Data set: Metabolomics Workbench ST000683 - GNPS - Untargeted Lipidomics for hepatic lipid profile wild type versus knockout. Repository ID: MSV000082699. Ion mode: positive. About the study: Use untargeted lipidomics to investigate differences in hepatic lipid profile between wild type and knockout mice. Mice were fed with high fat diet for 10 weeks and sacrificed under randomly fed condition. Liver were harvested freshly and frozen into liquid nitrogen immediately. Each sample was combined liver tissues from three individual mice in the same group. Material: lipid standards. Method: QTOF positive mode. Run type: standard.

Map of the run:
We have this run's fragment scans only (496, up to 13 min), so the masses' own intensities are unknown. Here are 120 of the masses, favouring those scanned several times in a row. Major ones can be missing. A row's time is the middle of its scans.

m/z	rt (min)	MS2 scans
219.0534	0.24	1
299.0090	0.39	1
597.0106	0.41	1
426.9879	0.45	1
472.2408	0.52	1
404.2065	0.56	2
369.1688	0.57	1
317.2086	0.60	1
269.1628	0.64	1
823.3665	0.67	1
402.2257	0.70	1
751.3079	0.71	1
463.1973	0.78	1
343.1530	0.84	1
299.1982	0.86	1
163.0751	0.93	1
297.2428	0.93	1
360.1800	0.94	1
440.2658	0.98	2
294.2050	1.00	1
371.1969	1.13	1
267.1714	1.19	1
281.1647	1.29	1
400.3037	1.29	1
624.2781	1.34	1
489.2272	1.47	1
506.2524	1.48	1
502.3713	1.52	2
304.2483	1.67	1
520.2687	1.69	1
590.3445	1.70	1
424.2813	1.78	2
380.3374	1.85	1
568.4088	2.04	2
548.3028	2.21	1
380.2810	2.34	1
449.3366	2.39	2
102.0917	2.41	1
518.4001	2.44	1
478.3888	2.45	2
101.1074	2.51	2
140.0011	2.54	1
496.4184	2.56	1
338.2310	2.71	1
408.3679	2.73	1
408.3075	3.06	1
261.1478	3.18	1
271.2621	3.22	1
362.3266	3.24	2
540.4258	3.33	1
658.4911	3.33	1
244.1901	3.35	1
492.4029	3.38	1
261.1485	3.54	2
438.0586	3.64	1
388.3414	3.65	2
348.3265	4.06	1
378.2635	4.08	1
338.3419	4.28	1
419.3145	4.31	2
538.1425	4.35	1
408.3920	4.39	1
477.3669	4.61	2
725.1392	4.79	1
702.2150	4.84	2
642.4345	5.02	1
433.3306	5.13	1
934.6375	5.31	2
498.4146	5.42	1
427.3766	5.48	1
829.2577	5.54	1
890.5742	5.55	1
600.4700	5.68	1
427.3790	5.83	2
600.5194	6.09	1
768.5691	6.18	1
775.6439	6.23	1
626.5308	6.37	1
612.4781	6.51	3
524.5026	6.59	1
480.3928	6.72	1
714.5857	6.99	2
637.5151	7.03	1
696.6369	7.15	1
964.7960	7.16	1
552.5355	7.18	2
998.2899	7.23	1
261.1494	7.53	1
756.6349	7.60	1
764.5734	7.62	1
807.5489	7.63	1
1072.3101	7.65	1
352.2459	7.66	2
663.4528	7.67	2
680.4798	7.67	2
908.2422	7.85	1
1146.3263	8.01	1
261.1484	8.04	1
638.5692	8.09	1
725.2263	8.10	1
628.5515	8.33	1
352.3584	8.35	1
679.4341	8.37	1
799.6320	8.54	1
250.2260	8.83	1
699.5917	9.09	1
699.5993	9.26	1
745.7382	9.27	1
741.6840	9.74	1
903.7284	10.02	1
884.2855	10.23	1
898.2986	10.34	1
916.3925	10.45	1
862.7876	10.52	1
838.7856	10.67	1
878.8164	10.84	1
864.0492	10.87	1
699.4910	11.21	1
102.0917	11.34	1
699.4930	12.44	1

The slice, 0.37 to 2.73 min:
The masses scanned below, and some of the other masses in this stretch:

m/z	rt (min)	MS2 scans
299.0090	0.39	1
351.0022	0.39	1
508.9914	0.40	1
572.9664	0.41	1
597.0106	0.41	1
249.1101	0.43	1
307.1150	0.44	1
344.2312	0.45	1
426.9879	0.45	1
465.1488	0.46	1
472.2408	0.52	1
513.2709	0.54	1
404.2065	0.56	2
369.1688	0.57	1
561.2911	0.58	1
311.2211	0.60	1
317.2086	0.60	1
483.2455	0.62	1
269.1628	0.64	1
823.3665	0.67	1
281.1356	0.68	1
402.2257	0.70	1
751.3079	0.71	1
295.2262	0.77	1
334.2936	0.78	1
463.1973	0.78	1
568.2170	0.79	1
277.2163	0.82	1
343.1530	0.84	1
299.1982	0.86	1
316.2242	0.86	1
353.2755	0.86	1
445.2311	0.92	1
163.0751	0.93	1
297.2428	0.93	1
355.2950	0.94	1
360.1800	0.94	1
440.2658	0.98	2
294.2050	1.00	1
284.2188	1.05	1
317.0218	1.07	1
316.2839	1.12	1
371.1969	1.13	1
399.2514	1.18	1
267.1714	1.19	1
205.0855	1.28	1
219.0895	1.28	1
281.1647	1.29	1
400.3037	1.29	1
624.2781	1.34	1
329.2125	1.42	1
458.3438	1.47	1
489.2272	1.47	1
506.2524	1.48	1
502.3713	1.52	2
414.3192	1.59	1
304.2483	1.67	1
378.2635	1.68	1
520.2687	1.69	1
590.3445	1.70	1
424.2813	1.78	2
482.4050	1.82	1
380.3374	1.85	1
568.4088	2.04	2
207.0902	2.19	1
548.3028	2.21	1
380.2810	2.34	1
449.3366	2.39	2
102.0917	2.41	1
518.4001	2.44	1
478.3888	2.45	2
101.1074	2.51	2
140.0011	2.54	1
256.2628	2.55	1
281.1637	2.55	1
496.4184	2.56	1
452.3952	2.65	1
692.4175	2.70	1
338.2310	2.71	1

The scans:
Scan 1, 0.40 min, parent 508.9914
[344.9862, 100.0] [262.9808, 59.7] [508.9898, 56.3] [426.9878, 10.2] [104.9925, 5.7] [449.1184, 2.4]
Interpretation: Likely inorganic or metal-containing ion. Confidence 0.80.

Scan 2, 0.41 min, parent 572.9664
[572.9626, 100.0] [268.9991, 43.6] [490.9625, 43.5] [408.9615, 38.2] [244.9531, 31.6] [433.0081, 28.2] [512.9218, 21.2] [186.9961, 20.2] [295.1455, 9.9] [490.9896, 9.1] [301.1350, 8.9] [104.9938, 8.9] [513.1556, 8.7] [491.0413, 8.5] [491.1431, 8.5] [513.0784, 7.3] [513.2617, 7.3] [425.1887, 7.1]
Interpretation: Likely salt cluster ion: C12H18O12ClNa8+. Confidence 0.82.

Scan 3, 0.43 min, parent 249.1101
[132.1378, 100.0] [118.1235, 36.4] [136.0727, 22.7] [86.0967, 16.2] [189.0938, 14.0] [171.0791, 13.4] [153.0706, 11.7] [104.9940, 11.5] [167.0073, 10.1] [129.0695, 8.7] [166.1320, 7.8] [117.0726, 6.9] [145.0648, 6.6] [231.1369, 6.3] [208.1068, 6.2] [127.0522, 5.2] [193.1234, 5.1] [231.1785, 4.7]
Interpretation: Low-mass fragments fit 132.1378 C7H18NO+, 118.1235 C6H16NO+, 86.0967 C5H12N+. Often a marker: 86.0967 (leucine or isoleucine immonium); isomers are possible. No formula scored well. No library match.

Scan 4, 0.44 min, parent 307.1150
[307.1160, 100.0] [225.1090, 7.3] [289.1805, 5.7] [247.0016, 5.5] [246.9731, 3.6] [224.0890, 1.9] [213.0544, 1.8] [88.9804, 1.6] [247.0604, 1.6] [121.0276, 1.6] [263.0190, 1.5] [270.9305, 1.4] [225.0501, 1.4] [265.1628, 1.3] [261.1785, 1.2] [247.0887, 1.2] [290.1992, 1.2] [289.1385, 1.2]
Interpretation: Best ion formula, uncertain: C14H20NaO6+.

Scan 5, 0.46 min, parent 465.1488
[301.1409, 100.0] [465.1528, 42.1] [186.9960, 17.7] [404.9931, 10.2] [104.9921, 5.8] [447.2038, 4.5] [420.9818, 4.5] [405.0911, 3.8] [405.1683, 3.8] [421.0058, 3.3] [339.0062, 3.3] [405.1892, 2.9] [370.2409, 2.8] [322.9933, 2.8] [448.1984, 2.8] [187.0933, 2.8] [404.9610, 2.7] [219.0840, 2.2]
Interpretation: Formula candidates: C25H25N2O5S+, score 0.18. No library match.

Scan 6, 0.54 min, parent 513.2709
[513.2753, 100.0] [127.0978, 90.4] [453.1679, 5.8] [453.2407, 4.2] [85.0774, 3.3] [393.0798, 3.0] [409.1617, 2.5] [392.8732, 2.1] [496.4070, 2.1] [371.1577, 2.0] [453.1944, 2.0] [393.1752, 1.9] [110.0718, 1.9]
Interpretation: Formula candidates: C33H35F2N2O+, score 0.97. Top candidate: [M+H]+ of C33H34F2N2O. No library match.

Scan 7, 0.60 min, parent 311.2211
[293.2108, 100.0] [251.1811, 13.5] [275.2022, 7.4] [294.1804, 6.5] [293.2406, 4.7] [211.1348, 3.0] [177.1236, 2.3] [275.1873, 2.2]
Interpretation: C18H31O4+; most likely C18H30O4 as [M+H]+. No structure assigned. Confidence 0.90.
Fragment ions:
- m/z 293.2108 C18H29O3+ (loss of H2O)
- m/z 275.2022 C18H27O2+ (loss of 2 H2O)

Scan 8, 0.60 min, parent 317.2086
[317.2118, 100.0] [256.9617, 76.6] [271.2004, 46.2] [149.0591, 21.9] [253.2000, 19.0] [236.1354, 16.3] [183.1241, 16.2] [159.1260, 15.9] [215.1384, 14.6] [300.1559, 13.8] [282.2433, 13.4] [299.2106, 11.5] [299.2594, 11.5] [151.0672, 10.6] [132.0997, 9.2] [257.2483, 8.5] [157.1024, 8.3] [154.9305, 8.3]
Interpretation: Best ion formula, uncertain: C20H29O3+. The call may need more than this one scan.

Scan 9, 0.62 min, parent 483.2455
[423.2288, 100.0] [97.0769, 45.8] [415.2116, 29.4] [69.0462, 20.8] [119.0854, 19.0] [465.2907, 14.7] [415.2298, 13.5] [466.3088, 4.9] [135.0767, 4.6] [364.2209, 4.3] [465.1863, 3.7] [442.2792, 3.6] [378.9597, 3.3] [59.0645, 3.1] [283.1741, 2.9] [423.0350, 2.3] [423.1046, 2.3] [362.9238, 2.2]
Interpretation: Low-mass fragments fit 119.0854 C9H11+, 97.0769 C5H9N2+. No formula scored well. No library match.

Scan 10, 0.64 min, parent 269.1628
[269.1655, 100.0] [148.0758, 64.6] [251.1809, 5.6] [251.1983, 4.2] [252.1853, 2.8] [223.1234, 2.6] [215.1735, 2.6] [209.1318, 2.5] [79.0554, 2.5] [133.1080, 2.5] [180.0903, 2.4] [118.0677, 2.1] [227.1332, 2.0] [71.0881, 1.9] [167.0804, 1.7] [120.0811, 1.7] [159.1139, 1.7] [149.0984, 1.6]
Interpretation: Tentatively Michler`s ketone, CN(C)c1ccc(C(=O)c2ccc(N(C)C)cc2)cc1 or a related isomer (C17H20N2O, [M+H]+). Confidence 0.56. Class: Benzene and substituted derivatives.
Chance of each structure for C17H20N2O [M+H]+:
- Michler`s ketone, CN(C)c1ccc(C(=O)c2ccc(N(C)C)cc2)cc1: 34%
- none of these: 66%
Fragment ions:
- m/z 269.1655 C17H21N2O+ (precursor)
- m/z 223.1234 C15H15N2+ (loss of C2H6O)
- m/z 148.0758 C9H10NO+

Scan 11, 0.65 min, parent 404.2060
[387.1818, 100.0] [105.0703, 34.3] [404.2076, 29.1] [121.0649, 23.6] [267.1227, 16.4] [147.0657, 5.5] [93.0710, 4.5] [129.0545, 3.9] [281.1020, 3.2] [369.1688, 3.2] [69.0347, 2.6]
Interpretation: C22H30NO6+; most likely C22H26O6 as [M+NH4]+. No structure assigned. Confidence 0.99.
Chance of each structure for C22H26O6 [M+NH4]+:
- Cc1ccc(C2OC3COC(c4ccc(C)cc4)OC3C(C(O)CO)O2)cc1: 47%
- Cc1cccc(C2OC3COC(c4cccc(C)c4)OC3C(C(O)CO)O2)c1: 6%
- Cc1ccccc1C1OC2COC(c3ccccc3C)OC2C(C(O)CO)O1: 5%
- Cc1ccc(C2OCC(C3OC(c4ccc(C)cc4)OC3C(O)CO)O2)cc1: 4%
- none of these: 38%
Fragment ions:
- m/z 404.2076 C22H30NO6+ (precursor)
- m/z 387.1818 C22H27O6+ (loss of NH3)
- m/z 267.1227 C14H19O5+
- m/z 147.0657 C6H11O4+
- m/z 121.0649 C8H9O+
- m/z 105.0703 C8H9+
- m/z 93.0710 C7H9+

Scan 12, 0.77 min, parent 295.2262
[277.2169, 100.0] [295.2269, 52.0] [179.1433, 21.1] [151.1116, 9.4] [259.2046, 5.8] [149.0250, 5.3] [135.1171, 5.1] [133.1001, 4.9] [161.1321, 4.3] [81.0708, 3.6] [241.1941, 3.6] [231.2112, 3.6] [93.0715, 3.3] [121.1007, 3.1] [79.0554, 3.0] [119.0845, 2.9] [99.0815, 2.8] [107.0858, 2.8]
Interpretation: C18H31O3+; most likely C18H30O3 as [M+H]+. No structure assigned. Confidence 0.93.
Fragment ions:
- m/z 295.2269 C18H31O3+ (precursor)
- m/z 277.2169 C18H29O2+ (loss of H2O)
- m/z 259.2046 C18H27O+ (loss of 2 H2O)
- m/z 179.1433 C12H19O+
- m/z 161.1321 C12H17+
- m/z 151.1116 C10H15O+
- m/z 135.1171 C10H15+
- m/z 133.1001 C10H13+

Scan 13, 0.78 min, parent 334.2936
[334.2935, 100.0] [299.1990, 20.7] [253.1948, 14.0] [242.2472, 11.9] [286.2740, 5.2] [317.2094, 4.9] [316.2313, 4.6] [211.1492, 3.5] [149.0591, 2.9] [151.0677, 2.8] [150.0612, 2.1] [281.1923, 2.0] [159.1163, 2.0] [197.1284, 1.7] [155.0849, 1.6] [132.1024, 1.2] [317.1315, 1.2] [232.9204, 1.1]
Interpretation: Best ion formula, uncertain: C18H40NO4+. The call may need more than this one scan.

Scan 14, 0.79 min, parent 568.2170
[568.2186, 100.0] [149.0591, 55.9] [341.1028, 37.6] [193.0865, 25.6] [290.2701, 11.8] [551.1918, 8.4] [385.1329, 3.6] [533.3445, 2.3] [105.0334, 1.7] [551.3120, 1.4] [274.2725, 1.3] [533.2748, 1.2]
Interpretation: C30H34NO10+; most likely C30H30O10 as [M+NH4]+. No structure assigned. Confidence 0.94. Class: Benzene and substituted derivatives.
Chance of each structure for C30H30O10 [M+NH4]+:
- O=C(OCCOCCOC(=O)c1ccccc1C(=O)OCCOCCOC(=O)c1ccccc1)c1ccccc1 (in silico): 15%
- O=C(OCCOCCOC(=O)c1ccc(C(=O)OCCOCCOC(=O)c2ccccc2)cc1)c1ccccc1 (in silico): 6%
- none of these: 79%
Fragment ions:
- m/z 568.2186 C30H34NO10+ (precursor)
- m/z 551.1918 C30H31O10+ (loss of NH3)
- m/z 341.1028 C19H17O6+
- m/z 193.0865 C11H13O3+
- m/z 149.0591 C9H9O2+

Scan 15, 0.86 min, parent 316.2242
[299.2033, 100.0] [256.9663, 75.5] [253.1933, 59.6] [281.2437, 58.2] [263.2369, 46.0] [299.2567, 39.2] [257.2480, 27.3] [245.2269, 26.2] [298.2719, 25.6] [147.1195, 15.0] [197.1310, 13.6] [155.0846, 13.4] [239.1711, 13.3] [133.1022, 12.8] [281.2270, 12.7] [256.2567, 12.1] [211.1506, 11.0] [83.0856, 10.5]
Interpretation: Low-mass fragments fit 133.1022 C10H13+, 83.0856 C6H11+. No formula scored well. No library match.

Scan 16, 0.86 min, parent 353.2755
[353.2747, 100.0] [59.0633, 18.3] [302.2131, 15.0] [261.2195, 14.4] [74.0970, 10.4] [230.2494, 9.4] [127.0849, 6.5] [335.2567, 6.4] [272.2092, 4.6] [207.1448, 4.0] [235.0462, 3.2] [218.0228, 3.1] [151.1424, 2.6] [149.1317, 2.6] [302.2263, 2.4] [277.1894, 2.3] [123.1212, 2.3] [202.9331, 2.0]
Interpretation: Low-mass fragments fit 74.0970 C4H12N+. No formula scored well. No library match.

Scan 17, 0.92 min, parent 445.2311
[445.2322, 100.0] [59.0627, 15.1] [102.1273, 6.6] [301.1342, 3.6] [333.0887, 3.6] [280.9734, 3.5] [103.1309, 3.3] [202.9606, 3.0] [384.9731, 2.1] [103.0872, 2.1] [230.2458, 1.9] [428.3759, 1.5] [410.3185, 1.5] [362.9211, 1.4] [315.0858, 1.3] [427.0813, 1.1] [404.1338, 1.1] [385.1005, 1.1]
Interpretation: Low-mass fragments fit 103.0872 C4H11N2O+, 102.1273 C6H16N+. No formula scored well. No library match.

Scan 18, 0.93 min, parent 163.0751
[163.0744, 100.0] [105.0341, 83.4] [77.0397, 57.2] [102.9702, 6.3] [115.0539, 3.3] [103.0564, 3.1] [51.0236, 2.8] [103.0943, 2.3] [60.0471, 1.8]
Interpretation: The ion is C10H11O2+. Confidence 1.00.
Fragment ions:
- m/z 163.0744 C10H11O2+ (precursor)
- m/z 105.0341 C7H5O+ (loss of C3H6O)
- m/z 77.0397 C6H5+ (loss of C4H6O2)

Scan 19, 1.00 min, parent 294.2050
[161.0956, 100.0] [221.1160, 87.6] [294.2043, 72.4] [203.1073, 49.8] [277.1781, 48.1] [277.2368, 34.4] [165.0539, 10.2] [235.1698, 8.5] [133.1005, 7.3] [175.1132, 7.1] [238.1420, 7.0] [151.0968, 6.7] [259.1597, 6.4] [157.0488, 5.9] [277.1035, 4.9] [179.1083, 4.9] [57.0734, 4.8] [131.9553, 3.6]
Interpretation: The ion is C17H28NO3+. Confidence 1.00.
Fragment ions:
- m/z 294.2043 C17H28NO3+ (precursor)
- m/z 277.1781 C17H25O3+ (loss of NH3)
- m/z 238.1420 C13H20NO3+ (loss of C4H8)
- m/z 235.1698 C15H23O2+ (loss of C2H5NO)
- m/z 221.1160 C13H17O3+ (loss of C4H11N)
- m/z 175.1132 C12H15O+
- m/z 165.0539 C9H9O3+
- m/z 161.0956 C11H13O+
- m/z 133.1005 C10H13+

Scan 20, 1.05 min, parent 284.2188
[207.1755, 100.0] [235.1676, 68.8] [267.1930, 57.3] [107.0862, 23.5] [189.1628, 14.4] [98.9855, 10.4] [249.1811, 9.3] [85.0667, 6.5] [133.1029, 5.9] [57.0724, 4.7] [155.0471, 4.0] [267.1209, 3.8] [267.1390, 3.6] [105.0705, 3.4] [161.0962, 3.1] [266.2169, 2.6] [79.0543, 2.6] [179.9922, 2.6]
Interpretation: Mass differences fit NH3 to 267.1930. Formula candidates: C14H31NNaO3+, score 0.12. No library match.

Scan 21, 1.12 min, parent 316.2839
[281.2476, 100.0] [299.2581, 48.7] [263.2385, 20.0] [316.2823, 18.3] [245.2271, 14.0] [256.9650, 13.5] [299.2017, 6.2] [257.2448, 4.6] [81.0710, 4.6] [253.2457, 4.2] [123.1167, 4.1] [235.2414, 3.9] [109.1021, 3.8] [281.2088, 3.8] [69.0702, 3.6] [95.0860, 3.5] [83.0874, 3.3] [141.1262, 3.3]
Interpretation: The ion is C18H38NO3+. Confidence 1.00. Class: Fatty Acyls.
Fragment ions:
- m/z 316.2823 C18H38NO3+ (precursor)
- m/z 299.2581 C18H35O3+ (loss of NH3)
- m/z 281.2476 C18H33O2+ (loss of H2O + NH3)
- m/z 263.2385 C18H31O+ (loss of 2 H2O + NH3)
- m/z 245.2271 C18H29+
- m/z 123.1167 C9H15+
- m/z 81.0710 C6H9+

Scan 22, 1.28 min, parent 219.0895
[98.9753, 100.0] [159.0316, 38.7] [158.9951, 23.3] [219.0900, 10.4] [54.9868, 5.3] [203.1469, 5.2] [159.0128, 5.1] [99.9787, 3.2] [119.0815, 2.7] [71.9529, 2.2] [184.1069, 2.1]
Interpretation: Likely metal adduct ion. Confidence 0.71.

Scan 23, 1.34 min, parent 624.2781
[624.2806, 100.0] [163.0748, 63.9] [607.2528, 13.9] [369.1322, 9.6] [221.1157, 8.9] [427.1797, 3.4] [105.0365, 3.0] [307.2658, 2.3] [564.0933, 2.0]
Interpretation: C34H42NO10+; most likely C34H38O10 as [M+NH4]+. No structure assigned. Confidence 0.94. Class: Benzene and substituted derivatives.
Fragment ions:
- m/z 624.2806 C34H42NO10+ (precursor)
- m/z 607.2528 C34H39O10+ (loss of NH3)
- m/z 369.1322 C21H21O6+
- m/z 221.1157 C13H17O3+
- m/z 163.0748 C10H11O2+

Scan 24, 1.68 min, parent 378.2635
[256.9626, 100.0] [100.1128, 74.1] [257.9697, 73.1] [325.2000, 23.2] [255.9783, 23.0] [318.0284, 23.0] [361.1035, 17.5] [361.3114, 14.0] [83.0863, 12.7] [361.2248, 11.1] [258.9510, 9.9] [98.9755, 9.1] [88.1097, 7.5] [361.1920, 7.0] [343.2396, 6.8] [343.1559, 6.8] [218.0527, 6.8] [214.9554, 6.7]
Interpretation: Low-mass fragments fit 100.1128 C6H14N+, 83.0863 C6H11+. No formula scored well. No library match.

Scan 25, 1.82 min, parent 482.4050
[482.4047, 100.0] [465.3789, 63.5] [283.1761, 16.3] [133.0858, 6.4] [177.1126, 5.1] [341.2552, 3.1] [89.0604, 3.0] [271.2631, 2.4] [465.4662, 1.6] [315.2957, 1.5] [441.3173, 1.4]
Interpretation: C25H56NO7+; most likely C25H52O7 as [M+NH4]+. No structure assigned. Confidence 0.87.
Chance of each structure for C25H52O7 [M+NH4]+:
- CCCCCCCCCCCCCOCCOCCOCCOCCOCCOCCO: 33%
- CC(C)CCCCCCCCCCOCCOCCOCCOCCOCCOCCO: 15%
- none of these: 52%
Fragment ions:
- m/z 482.4047 C25H56NO7+ (precursor)
- m/z 465.3789 C25H53O7+ (loss of NH3)
- m/z 283.1761 C12H27O7+

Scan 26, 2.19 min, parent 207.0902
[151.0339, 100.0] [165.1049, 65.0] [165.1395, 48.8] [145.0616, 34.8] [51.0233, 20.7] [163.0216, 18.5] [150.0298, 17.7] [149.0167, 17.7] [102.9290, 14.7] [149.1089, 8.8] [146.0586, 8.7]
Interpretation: Low-mass fragments fit 51.0233 C4H3+. No formula scored well. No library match.

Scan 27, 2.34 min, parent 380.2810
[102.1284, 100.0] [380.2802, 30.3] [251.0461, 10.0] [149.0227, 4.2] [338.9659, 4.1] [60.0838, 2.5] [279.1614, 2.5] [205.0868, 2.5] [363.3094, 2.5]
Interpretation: Formula candidates: C22H38NO4+, score 0.54. Top candidate: [M+H]+ of C22H37NO4. Assuming C22H38NO4+: assigned product ions: 149.0227 C8H5O3+, 102.1284 C6H16N+. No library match.

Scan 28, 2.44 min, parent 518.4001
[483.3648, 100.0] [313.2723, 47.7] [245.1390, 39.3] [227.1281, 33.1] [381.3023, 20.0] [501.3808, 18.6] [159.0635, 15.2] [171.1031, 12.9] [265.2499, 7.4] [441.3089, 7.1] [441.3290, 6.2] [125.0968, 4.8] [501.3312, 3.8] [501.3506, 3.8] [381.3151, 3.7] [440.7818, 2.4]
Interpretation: Best ion formula, uncertain: C28H56NO7+.
Fragment ions:
- m/z 501.3808 C28H53O7+ (loss of NH3)
- m/z 483.3648 C28H51O6+ (loss of H2O + NH3)
- m/z 313.2723 C19H37O3+
- m/z 245.1390 C12H21O5+
- m/z 227.1281 C12H19O4+
- m/z 125.0968 C8H13O+

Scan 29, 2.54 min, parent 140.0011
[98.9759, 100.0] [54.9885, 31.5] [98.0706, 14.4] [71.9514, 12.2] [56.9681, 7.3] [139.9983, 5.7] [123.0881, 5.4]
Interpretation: Likely inorganic or metal-containing ion. Confidence 0.80.

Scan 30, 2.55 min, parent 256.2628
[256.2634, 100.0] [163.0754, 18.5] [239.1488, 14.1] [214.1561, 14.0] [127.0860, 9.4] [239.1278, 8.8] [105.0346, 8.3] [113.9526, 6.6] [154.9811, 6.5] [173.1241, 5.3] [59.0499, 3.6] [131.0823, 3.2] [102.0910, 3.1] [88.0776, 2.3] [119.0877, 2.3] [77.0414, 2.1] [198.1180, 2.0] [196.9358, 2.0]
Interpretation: Best ion formula, uncertain: C16H34NO+. The call may need more than this one scan.

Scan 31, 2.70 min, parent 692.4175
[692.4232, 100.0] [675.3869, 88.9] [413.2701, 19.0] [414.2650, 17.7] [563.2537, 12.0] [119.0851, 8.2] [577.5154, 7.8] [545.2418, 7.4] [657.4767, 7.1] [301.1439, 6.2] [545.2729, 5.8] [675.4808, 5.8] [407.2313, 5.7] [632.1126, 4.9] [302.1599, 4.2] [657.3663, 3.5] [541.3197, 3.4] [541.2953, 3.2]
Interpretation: Mass differences fit NH3 to 675.3869. Formula candidates: C41H58NO8+, score 0.13. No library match.

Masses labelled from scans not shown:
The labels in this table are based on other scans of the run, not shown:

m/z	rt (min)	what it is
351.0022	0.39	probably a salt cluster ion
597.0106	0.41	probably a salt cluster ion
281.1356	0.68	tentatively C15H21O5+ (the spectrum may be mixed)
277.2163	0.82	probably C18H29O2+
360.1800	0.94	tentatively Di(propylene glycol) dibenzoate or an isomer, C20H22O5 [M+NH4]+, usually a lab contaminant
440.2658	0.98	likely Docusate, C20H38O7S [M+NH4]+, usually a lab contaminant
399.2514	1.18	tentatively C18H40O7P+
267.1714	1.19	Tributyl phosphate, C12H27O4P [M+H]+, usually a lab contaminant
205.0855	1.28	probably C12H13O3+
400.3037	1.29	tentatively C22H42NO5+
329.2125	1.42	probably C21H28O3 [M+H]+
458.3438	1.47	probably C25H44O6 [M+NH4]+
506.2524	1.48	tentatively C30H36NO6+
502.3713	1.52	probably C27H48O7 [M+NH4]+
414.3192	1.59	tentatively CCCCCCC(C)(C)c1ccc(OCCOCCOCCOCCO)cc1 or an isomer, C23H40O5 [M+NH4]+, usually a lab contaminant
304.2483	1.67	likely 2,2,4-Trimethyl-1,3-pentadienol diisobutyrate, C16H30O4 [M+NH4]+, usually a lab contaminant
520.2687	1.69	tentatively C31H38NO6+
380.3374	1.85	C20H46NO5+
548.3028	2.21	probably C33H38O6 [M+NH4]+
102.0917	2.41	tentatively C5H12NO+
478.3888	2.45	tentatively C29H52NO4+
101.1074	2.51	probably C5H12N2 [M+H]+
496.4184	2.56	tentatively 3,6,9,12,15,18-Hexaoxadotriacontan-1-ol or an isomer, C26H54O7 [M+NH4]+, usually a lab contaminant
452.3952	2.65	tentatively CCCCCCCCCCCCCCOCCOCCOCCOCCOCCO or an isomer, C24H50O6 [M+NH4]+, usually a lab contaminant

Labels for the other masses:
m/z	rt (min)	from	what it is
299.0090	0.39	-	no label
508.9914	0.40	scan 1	probably an inorganic or metal-containing ion
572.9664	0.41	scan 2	probably a salt cluster ion
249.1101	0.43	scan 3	no label
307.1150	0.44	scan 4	tentatively C14H20NaO6+
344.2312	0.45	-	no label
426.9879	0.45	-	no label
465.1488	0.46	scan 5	no label
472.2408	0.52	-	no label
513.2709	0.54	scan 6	no label
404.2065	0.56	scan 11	probably C22H26O6 [M+NH4]+
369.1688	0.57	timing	probably [M+H-H2O]+ of the molecule that gives 404.2065 (C22H26O6)
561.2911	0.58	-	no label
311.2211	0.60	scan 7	probably C18H30O4 [M+H]+
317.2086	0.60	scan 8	tentatively C20H29O3+
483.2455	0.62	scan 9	no label
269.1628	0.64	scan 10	tentatively Michler`s ketone or an isomer, C17H20N2O [M+H]+, usually a lab contaminant
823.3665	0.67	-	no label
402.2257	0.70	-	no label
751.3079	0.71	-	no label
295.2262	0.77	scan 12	probably C18H30O3 [M+H]+
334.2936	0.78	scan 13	tentatively C18H40NO4+
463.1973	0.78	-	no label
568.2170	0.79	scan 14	probably C30H30O10 [M+NH4]+
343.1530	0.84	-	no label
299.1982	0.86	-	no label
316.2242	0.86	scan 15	no label
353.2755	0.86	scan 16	no label
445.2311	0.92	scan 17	no label
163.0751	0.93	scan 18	C10H11O2+
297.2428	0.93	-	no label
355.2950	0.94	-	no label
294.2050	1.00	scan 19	C17H28NO3+
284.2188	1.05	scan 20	no label
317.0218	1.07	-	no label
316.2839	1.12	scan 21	C18H38NO3+
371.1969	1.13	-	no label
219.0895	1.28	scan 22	probably a metal adduct ion
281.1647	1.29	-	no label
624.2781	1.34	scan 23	probably C34H38O10 [M+NH4]+
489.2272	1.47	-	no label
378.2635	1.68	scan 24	no label
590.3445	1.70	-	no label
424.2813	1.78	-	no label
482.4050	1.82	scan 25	probably C25H52O7 [M+NH4]+
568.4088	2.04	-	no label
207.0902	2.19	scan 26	no label
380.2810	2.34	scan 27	no label
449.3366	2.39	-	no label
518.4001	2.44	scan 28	tentatively C28H56NO7+
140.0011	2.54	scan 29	probably an inorganic or metal-containing ion
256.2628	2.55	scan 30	tentatively C16H34NO+
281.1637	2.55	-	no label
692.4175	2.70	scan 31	no label
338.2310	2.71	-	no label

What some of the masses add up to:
- At 0.56 min, 2 masses probably come from one molecule, C22H26O6: 404.2065 [M+NH4]+ and 369.1688 [M+H-H2O]+.